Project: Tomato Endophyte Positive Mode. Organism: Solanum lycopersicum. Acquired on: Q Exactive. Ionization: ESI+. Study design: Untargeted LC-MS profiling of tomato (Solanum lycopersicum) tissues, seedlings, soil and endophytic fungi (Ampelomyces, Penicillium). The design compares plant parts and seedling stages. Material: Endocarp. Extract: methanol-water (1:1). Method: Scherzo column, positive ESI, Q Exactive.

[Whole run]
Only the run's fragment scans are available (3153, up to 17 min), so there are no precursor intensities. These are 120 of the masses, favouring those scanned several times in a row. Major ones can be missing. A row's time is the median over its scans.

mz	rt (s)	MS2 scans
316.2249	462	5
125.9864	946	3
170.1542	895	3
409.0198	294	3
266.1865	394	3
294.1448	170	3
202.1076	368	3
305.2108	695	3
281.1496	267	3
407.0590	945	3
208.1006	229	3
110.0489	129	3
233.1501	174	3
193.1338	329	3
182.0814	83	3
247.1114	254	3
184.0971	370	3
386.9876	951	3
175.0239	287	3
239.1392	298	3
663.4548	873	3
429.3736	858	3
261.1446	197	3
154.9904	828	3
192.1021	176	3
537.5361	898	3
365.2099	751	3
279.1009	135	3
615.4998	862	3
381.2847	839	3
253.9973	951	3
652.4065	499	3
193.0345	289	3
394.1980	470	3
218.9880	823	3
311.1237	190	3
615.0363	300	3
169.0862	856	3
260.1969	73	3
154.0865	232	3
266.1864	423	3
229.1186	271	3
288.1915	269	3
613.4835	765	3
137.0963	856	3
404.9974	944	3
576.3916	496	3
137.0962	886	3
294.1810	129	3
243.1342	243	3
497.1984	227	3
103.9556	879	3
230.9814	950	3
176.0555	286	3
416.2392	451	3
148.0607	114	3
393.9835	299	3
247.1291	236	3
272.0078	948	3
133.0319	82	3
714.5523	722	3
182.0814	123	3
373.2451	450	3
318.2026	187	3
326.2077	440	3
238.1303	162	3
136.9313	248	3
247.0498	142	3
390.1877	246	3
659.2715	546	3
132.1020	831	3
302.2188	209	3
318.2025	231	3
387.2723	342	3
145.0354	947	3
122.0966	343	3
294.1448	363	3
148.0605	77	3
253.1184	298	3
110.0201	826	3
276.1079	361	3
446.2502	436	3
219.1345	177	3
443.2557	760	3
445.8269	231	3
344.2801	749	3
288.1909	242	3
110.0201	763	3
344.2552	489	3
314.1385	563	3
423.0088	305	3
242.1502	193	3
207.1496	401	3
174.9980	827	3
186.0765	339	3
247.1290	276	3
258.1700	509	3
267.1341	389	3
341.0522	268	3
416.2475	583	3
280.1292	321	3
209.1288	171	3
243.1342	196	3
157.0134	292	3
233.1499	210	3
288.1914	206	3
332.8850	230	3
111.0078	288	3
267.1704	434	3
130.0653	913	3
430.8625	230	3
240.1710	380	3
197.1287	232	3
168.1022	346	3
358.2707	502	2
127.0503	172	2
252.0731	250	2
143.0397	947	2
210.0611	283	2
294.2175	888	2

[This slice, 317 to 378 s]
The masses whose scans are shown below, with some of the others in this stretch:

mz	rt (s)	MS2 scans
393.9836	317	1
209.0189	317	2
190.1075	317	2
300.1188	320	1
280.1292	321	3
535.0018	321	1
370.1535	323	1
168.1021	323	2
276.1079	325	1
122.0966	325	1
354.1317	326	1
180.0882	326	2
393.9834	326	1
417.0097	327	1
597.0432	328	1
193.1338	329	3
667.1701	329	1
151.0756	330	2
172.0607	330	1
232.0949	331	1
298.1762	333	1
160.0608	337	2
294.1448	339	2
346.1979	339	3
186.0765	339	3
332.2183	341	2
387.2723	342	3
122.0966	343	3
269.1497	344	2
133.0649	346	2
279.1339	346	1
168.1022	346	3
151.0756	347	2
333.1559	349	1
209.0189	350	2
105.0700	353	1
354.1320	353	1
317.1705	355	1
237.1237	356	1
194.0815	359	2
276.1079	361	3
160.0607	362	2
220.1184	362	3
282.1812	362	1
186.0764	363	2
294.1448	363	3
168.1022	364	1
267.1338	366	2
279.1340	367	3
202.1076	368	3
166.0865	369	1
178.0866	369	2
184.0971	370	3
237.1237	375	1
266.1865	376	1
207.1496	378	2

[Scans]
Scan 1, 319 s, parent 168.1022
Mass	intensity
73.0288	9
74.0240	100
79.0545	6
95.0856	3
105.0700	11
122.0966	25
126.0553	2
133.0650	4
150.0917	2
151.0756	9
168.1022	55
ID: C9H14NO2+; most likely C9H13NO2 as [M+H]+. No structure assigned. Estimated probability 0.80.
Structure candidates, most likely first: 0.47 2,5-Dihydrophenylalanine, NC(CC1=CCC=CC1)C(=O)O as [M+H]+ | 0.09 2-amino-4-ethenylhepta-4,6-dienoic acid, C=CC=C(C=C)CC(N)C(=O)O as [M+H]+ | 0.05 tetrahydrotyrosine, NC(CC1C=CC(O)CC1)C(=O)O as [M+H-H2O]+ | 0.39 something else
Assigned peaks: 168.1022 = C9H14NO2+ (precursor) | 151.0756 = C9H11O2+ (loss of NH3) | 133.0650 = C9H9O+ (loss of H2O + NH3) | 122.0966 = C8H12N+ (loss of CH2O2) | 105.0700 = C8H9+ (loss of CH5NO2) | 79.0545 = C6H7+ (loss of C3H7NO2) | 74.0240 = C2H4NO2+ (loss of C7H10) | 73.0288 = C3H5O2+ (loss of C6H9N)

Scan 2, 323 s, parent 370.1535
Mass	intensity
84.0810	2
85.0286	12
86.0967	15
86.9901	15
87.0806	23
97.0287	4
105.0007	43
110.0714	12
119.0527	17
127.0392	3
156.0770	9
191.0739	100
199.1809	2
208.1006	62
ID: C14H28NO8S+; most likely C14H27NO8S as [M+H]+. No structure assigned. Estimated probability 0.94.
Assigned peaks: 208.1006 = C8H18NO3S+ | 191.0739 = C8H15O3S+ | 119.0527 = C5H11OS+ | 105.0007 = C3H5O2S+ | 87.0806 = C5H11O+ | 86.9901 = C3H3OS+ | 86.0967 = C5H12N+ | 85.0286 = C4H5O2+

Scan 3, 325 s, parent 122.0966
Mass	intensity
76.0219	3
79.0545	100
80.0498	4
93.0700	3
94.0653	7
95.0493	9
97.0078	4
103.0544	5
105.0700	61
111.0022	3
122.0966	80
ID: Ion formula C8H12N+; adduct and structure open. Estimated probability 1.00.
Assigned peaks: 122.0966 = C8H12N+ (precursor) | 105.0700 = C8H9+ (loss of NH3) | 94.0653 = C6H8N+ (loss of C2H4) | 79.0545 = C6H7+ (loss of C2H5N)

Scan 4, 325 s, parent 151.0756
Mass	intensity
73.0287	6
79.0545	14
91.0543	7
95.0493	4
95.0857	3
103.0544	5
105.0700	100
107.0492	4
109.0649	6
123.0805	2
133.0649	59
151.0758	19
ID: C9H11O2+; most likely C9H10O2 as [M+H]+. No structure assigned. Estimated probability 0.94.
Assigned peaks: 151.0758 = C9H11O2+ (precursor) | 133.0649 = C9H9O+ (loss of H2O) | 109.0649 = C7H9O+ (loss of C2H2O) | 107.0492 = C7H7O+ (loss of C2H4O) | 105.0700 = C8H9+ (loss of CH2O2) | 103.0544 = C8H7+ (loss of CH4O2) | 95.0493 = C6H7O+ (loss of C3H4O) | 91.0543 = C7H7+ (loss of C2H4O2) | 79.0545 = C6H7+ (loss of C3H4O2) | 73.0287 = C3H5O2+ (loss of C6H6)

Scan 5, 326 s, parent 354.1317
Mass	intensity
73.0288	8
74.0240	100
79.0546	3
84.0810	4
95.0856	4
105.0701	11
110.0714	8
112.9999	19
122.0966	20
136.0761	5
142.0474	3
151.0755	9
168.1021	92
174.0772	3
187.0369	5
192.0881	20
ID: By mass alone: 122.0966 C8H12N+, 110.0714 C5H8N3+, 105.0701 C8H9+, 74.0240 C2H4NO2+, 73.0288 C3H5O2+.

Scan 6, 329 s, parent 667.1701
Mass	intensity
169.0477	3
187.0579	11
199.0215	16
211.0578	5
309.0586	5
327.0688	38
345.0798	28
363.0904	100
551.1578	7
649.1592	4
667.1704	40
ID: Tentatively CC1OC(O)C(OC2OC(C(=O)O)C(OC3OC(C)C(O)C(O)C3OC3OC(C(=O)O)=CC(O)C3O)C(O)C2O)C(O)C1O or a related isomer (C24H36O20, [M+Na]+). Estimated probability 0.56. Likely class: Organooxygen compounds.
Assigned peaks: 667.1704 = C24H36NaO20+ (precursor) | 551.1578 = C20H32NaO16+ | 363.0904 = C12H20NaO11+ | 345.0798 = C12H18NaO10+ | 327.0688 = C12H16NaO9+ | 309.0586 = C12H14NaO8+ | 211.0578 = C8H12NaO5+ | 199.0215 = C6H8NaO6+ | 187.0579 = C6H12NaO5+

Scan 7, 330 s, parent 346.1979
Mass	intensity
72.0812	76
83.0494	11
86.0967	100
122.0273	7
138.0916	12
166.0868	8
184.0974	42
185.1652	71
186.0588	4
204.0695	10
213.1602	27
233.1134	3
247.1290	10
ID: Tentatively Leu-Asp-Val, CC(C)CC(N)C(=O)NC(CC(=O)O)C(=O)NC(C(=O)O)C(C)C or a related isomer (C15H27N3O6, [M+H]+). Estimated probability 0.51. Likely class: Polypeptides.
Assigned peaks: 247.1290 = C10H19N2O5+ (loss of C5H9NO) | 213.1602 = C11H21N2O2+ | 185.1652 = C10H21N2O+ | 184.0974 = C9H14NO3+ | 166.0868 = C9H12NO2+ | 138.0916 = C8H12NO+ | 86.0967 = C5H12N+ | 83.0494 = C5H7O+ | 72.0812 = C4H10N+

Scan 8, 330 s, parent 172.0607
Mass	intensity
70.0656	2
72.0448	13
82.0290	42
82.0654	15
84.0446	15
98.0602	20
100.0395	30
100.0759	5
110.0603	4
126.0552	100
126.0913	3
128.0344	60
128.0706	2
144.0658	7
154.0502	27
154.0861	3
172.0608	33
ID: C7H10NO4+; most likely C7H9NO4 as [M+H]+. No structure assigned. Estimated probability 0.86.
Assigned peaks: 172.0608 = C7H10NO4+ (precursor) | 154.0502 = C7H8NO3+ (loss of H2O) | 144.0658 = C6H10NO3+ (loss of CO) | 128.0344 = C5H6NO3+ (loss of C2H4O) | 126.0552 = C6H8NO2+ (loss of CH2O2) | 100.0759 = C5H10NO+ (loss of C2O3) | 100.0395 = C4H6NO2+ (loss of C3H4O2) | 98.0602 = C5H8NO+ (loss of C2H2O3) | 84.0446 = C4H6NO+ (loss of C3H4O3) | 82.0654 = C5H8N+ (loss of C2H2O4) | 82.0290 = C4H4NO+ (loss of C3H6O3) | 72.0448 = C3H6NO+

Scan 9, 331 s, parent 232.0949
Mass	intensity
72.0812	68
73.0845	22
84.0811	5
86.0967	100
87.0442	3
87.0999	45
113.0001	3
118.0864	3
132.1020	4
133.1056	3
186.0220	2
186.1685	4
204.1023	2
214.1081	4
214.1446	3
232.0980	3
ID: Ion formula C11H15NNaO3+; adduct and structure open. This ion alone may not settle the call. Estimated probability 0.91.
Assigned peaks: 86.0967 = C5H12N+ | 84.0811 = C5H10N+ | 72.0812 = C4H10N+

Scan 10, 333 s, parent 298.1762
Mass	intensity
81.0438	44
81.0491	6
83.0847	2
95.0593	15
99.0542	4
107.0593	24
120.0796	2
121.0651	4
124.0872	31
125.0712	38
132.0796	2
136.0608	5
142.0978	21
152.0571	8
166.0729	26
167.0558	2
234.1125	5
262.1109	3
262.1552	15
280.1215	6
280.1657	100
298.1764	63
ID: C14H24N3O4+; most likely C14H23N3O4 as [M+H]+. No structure assigned. Estimated probability 0.84.
Structure candidates for C14H23N3O4 [M+H]+, most likely first: 0.17 O=C(O)CCCCCCC(=O)NC(CO)Cc1cnc[nH]1 (in silico) | 0.83 something else
Assigned peaks: 298.1764 = C14H24N3O4+ (precursor) | 280.1657 = C14H22N3O3+ (loss of H2O) | 262.1552 = C14H20N3O2+ (loss of 2 H2O) | 234.1125 = C13H16NO3+ | 142.0978 = C6H12N3O+ | 136.0608 = C4H10NO4+ | 125.0712 = C6H9N2O+ | 124.0872 = C6H10N3+

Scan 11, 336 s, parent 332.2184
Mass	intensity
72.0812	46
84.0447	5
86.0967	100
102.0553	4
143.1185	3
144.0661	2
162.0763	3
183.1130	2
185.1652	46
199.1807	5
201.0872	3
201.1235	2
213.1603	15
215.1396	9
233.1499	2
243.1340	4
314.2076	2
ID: C15H30N3O5+; most likely C15H29N3O5 as [M+H]+. No structure assigned. Estimated probability 0.98.
Assigned peaks: 215.1396 = C10H19N2O3+ | 213.1603 = C11H21N2O2+ | 199.1807 = C11H23N2O+ | 185.1652 = C10H21N2O+ | 102.0553 = C4H8NO2+ | 86.0967 = C5H12N+ | 84.0447 = C4H6NO+ | 72.0812 = C4H10N+

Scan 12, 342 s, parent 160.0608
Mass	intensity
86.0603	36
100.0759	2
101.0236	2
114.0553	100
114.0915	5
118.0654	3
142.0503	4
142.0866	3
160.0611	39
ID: Ion formula C6H10NO4+; adduct and structure open. Estimated probability 1.00.
Assigned peaks: 160.0611 = C6H10NO4+ (precursor) | 114.0553 = C5H8NO2+ (loss of CH2O2) | 86.0603 = C4H8NO+ (loss of C2H2O3)

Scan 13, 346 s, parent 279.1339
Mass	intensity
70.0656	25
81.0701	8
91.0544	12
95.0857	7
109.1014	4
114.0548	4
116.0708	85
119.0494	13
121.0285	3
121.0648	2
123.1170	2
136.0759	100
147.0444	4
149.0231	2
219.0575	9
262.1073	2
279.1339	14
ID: C14H18N2O4, seen as [M+H]+. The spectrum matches tyrosyl-proline, NC(Cc1ccc(O)cc1)C(=O)N1CCCC1C(=O)O (MSI level 2). Belongs to Organic acids and derivatives > Carboxylic acids and derivatives.
Assigned peaks: 279.1339 = C14H19N2O4+ (precursor) | 262.1073 = C14H16NO4+ (loss of NH3) | 147.0444 = C9H7O2+ | 136.0759 = C8H10NO+ tyrosine immonium | 121.0648 = C8H9O+ | 119.0494 = C8H7O+ | 116.0708 = C5H10NO2+ | 114.0548 = C5H8NO2+ | 91.0544 = C7H7+ benzyl/tropylium | 70.0656 = C4H8N+ pyrrolinium (proline/pyrrolidine immonium)

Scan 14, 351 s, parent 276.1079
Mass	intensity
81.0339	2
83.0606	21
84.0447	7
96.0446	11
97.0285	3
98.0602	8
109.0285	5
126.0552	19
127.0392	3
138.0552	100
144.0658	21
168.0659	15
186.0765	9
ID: Ion formula C11H18NO7+; adduct and structure open. Estimated probability 1.00. Likely class: Organooxygen compounds.
Assigned peaks: 186.0765 = C8H12NO4+ (loss of C3H6O3) | 168.0659 = C8H10NO3+ | 144.0658 = C6H10NO3+ | 138.0552 = C7H8NO2+ | 126.0552 = C6H8NO2+ | 109.0285 = C6H5O2+ | 98.0602 = C5H8NO+ | 96.0446 = C5H6NO+ | 84.0447 = C4H6NO+

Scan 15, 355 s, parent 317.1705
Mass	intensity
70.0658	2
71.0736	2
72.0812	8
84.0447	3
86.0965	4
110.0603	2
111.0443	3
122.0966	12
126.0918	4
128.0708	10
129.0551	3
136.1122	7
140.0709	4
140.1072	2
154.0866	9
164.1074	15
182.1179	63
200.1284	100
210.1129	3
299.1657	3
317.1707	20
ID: C14H25N2O6+; most likely C14H24N2O6 as [M+H]+. No structure assigned. Estimated probability 0.82.
Structure candidates for C14H24N2O6 [M+H]+, most likely first: 0.43 O=C(O)CCC(=O)NCCCCCCNC(=O)CCC(=O)O | 0.57 something else
Assigned peaks: 317.1707 = C14H25N2O6+ (precursor) | 200.1284 = C10H18NO3+ | 182.1179 = C10H16NO2+ | 164.1074 = C10H14NO+ | 154.0866 = C8H12NO2+ | 140.0709 = C7H10NO2+ | 136.1122 = C9H14N+ | 128.0708 = C6H10NO2+ | 122.0966 = C8H12N+ | 72.0812 = C4H10N+

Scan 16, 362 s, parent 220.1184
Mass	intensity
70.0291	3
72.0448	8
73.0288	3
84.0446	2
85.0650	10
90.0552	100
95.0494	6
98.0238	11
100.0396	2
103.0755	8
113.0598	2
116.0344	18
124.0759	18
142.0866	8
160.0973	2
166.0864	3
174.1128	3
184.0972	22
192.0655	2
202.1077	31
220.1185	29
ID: Level 2: pantothenic acid | C9H17NO5 | [M+H]+ | CC(C)(CO)C(O)C(=O)NCCC(=O)O A positional isomer or stereoisomer could give the same spectrum. (Organic oxygen compounds / Organooxygen compounds).
Assigned peaks: 220.1185 = C9H18NO5+ (precursor) | 202.1077 = C9H16NO4+ (loss of H2O) | 184.0972 = C9H14NO3+ (loss of 2 H2O) | 174.1128 = C8H16NO3+ (loss of CH2O2) | 166.0864 = C9H12NO2+ (loss of 3 H2O) | 160.0973 = C7H14NO3+ (loss of C2H4O2) | 142.0866 = C7H12NO2+ (loss of C2H6O3) | 124.0759 = C7H10NO+ | 116.0344 = C4H6NO3+ | 113.0598 = C6H9O2+ | 103.0755 = C5H11O2+ | 100.0396 = C4H6NO2+ | 98.0238 = C4H4NO2+ | 95.0494 = C6H7O+ | 90.0552 = C3H8NO2+ | 85.0650 = C5H9O+ | 73.0288 = C3H5O2+ | 72.0448 = C3H6NO+ | 70.0291 = C3H4NO+

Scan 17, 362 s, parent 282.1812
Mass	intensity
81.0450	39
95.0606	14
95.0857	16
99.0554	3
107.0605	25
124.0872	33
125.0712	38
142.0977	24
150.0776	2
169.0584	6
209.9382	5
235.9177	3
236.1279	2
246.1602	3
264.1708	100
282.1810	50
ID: C14H24N3O3+; most likely C14H23N3O3 as [M+H]+. No structure assigned. Estimated probability 0.71.
Assigned peaks: 282.1810 = C14H24N3O3+ (precursor) | 264.1708 = C14H22N3O2+ (loss of H2O) | 142.0977 = C6H12N3O+ | 125.0712 = C6H9N2O+ | 124.0872 = C6H10N3+ | 107.0605 = C6H7N2+ | 95.0857 = C7H11+ | 95.0606 = C5H7N2+ | 81.0450 = C4H5N2+

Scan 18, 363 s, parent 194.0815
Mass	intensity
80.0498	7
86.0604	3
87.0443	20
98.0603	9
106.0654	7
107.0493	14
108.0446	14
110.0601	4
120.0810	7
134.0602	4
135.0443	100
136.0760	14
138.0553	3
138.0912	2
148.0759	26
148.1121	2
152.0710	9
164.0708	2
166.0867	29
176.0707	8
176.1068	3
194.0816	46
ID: Ion formula C10H12NO3+; adduct and structure open. Estimated probability 0.99.
Assigned peaks: 194.0816 = C10H12NO3+ (precursor) | 176.0707 = C10H10NO2+ (loss of H2O) | 166.0867 = C9H12NO2+ (loss of CO) | 152.0710 = C8H10NO2+ (loss of C2H2O) | 148.0759 = C9H10NO+ (loss of CH2O2) | 136.0760 = C8H10NO+ (loss of C2H2O2) | 135.0443 = C8H7O2+ (loss of C2H5NO) | 134.0602 = C8H8NO+ (loss of C2H4O2) | 120.0810 = C8H10N+ (loss of C2H2O3) | 108.0446 = C6H6NO+ (loss of C4H6O2) | 107.0493 = C7H7O+ (loss of C3H5NO2) | 106.0654 = C7H8N+ (loss of C3H4O3) | 98.0603 = C5H8NO+ (loss of C5H4O2) | 87.0443 = C4H7O2+ | 80.0498 = C5H6N+

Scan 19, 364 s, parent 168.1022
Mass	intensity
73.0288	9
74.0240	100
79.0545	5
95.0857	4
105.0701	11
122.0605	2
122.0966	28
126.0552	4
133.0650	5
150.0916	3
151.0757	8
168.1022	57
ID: C9H14NO2+; most likely C9H13NO2 as [M+H]+. No structure assigned. Estimated probability 0.80.
Structure candidates, most likely first: 0.47 2,5-Dihydrophenylalanine, NC(CC1=CCC=CC1)C(=O)O as [M+H]+ | 0.09 2-amino-4-ethenylhepta-4,6-dienoic acid, C=CC=C(C=C)CC(N)C(=O)O as [M+H]+ | 0.05 tetrahydrotyrosine, NC(CC1C=CC(O)CC1)C(=O)O as [M+H-H2O]+ | 0.39 something else
Assigned peaks: 168.1022 = C9H14NO2+ (precursor) | 151.0757 = C9H11O2+ (loss of NH3) | 133.0650 = C9H9O+ (loss of H2O + NH3) | 126.0552 = C6H8NO2+ (loss of C3H6) | 122.0966 = C8H12N+ (loss of CH2O2) | 105.0701 = C8H9+ (loss of CH5NO2) | 95.0857 = C7H11+ (loss of C2H3NO2) | 79.0545 = C6H7+ (loss of C3H7NO2) | 74.0240 = C2H4NO2+ (loss of C7H10) | 73.0288 = C3H5O2+ (loss of C6H9N)

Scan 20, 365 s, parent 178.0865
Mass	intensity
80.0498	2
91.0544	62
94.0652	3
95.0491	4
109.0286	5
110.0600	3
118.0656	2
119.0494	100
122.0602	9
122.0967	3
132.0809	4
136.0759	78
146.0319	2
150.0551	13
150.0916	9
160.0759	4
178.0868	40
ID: Ion formula C10H12NO2+; adduct and structure open. Estimated probability 1.00.
Assigned peaks: 178.0868 = C10H12NO2+ (precursor) | 160.0759 = C10H10NO+ (loss of H2O) | 150.0916 = C9H12NO+ (loss of CO) | 150.0551 = C8H8NO2+ (loss of C2H4) | 136.0759 = C8H10NO+ (loss of C2H2O) | 132.0809 = C9H10N+ (loss of CH2O2) | 122.0602 = C7H8NO+ (loss of C3H4O) | 119.0494 = C8H7O+ (loss of C2H5NO) | 109.0286 = C6H5O2+ (loss of C4H7N) | 91.0544 = C7H7+ (loss of C3H5NO2)

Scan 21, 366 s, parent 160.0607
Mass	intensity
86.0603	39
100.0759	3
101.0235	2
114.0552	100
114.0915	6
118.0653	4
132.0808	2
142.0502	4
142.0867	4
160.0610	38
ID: Ion formula C6H10NO4+; adduct and structure open. Estimated probability 1.00.
Assigned peaks: 160.0610 = C6H10NO4+ (precursor) | 114.0552 = C5H8NO2+ (loss of CH2O2) | 86.0603 = C4H8NO+ (loss of C2H2O3)

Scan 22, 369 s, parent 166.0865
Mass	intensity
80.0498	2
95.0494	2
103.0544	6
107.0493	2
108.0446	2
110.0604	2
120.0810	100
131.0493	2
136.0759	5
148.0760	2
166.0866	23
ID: Ion formula C9H12NO2+; adduct and structure open. Estimated probability 1.00.
Assigned peaks: 166.0866 = C9H12NO2+ (precursor) | 136.0759 = C8H10NO+ (loss of CH2O) | 120.0810 = C8H10N+ (loss of CH2O2) | 103.0544 = C8H7+ (loss of CH5NO2)

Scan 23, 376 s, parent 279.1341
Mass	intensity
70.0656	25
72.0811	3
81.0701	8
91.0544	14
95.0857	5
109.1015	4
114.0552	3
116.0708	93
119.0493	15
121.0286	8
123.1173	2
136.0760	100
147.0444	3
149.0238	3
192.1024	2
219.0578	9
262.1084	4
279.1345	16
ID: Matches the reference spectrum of tyrosyl-proline. Formula C14H18N2O4, ion [M+H]+, structure NC(Cc1ccc(O)cc1)C(=O)N1CCCC1C(=O)O. Regioisomers cannot be ruled out by MS2.
Assigned peaks: 279.1345 = C14H19N2O4+ (precursor) | 262.1084 = C14H16NO4+ (loss of NH3) | 147.0444 = C9H7O2+ | 136.0760 = C8H10NO+ tyrosine immonium | 119.0493 = C8H7O+ | 116.0708 = C5H10NO2+ | 114.0552 = C5H8NO2+ | 91.0544 = C7H7+ benzyl/tropylium | 70.0656 = C4H8N+ pyrrolinium (proline/pyrrolidine immonium)

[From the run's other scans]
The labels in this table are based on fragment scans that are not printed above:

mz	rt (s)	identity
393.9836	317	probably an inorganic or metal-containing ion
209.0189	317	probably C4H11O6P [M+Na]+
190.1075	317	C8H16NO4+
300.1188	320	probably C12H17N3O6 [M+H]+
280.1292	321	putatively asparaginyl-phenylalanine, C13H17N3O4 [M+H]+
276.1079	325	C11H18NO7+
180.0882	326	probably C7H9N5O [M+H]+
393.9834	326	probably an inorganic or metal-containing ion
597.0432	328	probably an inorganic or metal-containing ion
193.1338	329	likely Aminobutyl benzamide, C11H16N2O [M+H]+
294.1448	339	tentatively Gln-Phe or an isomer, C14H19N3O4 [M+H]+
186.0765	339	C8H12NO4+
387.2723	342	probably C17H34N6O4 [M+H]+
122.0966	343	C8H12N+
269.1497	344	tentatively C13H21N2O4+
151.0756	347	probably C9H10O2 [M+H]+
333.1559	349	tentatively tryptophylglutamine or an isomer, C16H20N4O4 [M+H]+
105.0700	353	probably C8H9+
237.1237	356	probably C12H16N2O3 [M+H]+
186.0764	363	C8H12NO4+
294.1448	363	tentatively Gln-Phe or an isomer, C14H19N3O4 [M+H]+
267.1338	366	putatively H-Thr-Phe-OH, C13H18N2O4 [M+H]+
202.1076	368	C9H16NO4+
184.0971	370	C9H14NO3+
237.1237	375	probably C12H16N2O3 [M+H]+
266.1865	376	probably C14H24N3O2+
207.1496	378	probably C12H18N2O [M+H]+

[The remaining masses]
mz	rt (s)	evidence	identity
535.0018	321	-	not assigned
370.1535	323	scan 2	probably C14H27NO8S [M+H]+
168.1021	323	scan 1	probably C9H13NO2 [M+H]+
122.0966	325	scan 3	C8H12N+
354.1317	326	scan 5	not assigned
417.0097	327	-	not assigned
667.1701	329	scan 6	tentatively CC1OC(O)C(OC2OC(C(=O)O)C(OC3OC(C)C(O)C(O)C3OC3OC(C(=O)O)=CC(O)C3O)C(O)C2O)C(O)C1O or an isomer, C24H36O20 [M+Na]+
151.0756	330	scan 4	probably C9H10O2 [M+H]+
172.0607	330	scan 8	probably C7H9NO4 [M+H]+
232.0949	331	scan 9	probably C11H15NNaO3+
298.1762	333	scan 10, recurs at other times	probably C14H23N3O4 [M+H]+ (perhaps background, or a peak's tail)
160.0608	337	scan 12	C6H10NO4+
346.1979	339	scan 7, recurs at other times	tentatively Leu-Asp-Val or an isomer, C15H27N3O6 [M+H]+ (perhaps background, or a peak's tail)
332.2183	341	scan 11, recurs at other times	probably C15H29N3O5 [M+H]+ (perhaps background, or a peak's tail)
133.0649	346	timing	probably [M+H-H2O]+ of the molecule that gives 151.0756 (C9H10O2)
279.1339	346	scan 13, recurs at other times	putatively tyrosyl-proline, C14H18N2O4 [M+H]+ (perhaps background, or a peak's tail)
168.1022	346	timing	probably [M+NH4]+ of the molecule that gives 151.0756 (C9H10O2)
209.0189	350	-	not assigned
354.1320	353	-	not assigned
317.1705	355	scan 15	probably C14H24N2O6 [M+H]+
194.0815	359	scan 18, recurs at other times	C10H12NO3+ (perhaps background, or a peak's tail)
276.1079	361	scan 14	C11H18NO7+
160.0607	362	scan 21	C6H10NO4+
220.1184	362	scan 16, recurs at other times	putatively pantothenic acid, C9H17NO5 [M+H]+ (perhaps background, or a peak's tail)
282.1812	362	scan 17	probably C14H23N3O3 [M+H]+
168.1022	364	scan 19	probably C9H13NO2 [M+H]+
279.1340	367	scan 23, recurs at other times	putatively tyrosyl-proline, C14H18N2O4 [M+H]+ (perhaps background, or a peak's tail)
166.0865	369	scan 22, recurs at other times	C9H12NO2+ (perhaps background, or a peak's tail)
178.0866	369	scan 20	C10H12NO2+

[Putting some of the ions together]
- At 347 s, 3 masses probably come from one molecule, C9H10O2: 151.0756 [M+H]+, 168.1022 [M+NH4]+ and 133.0649 [M+H-H2O]+.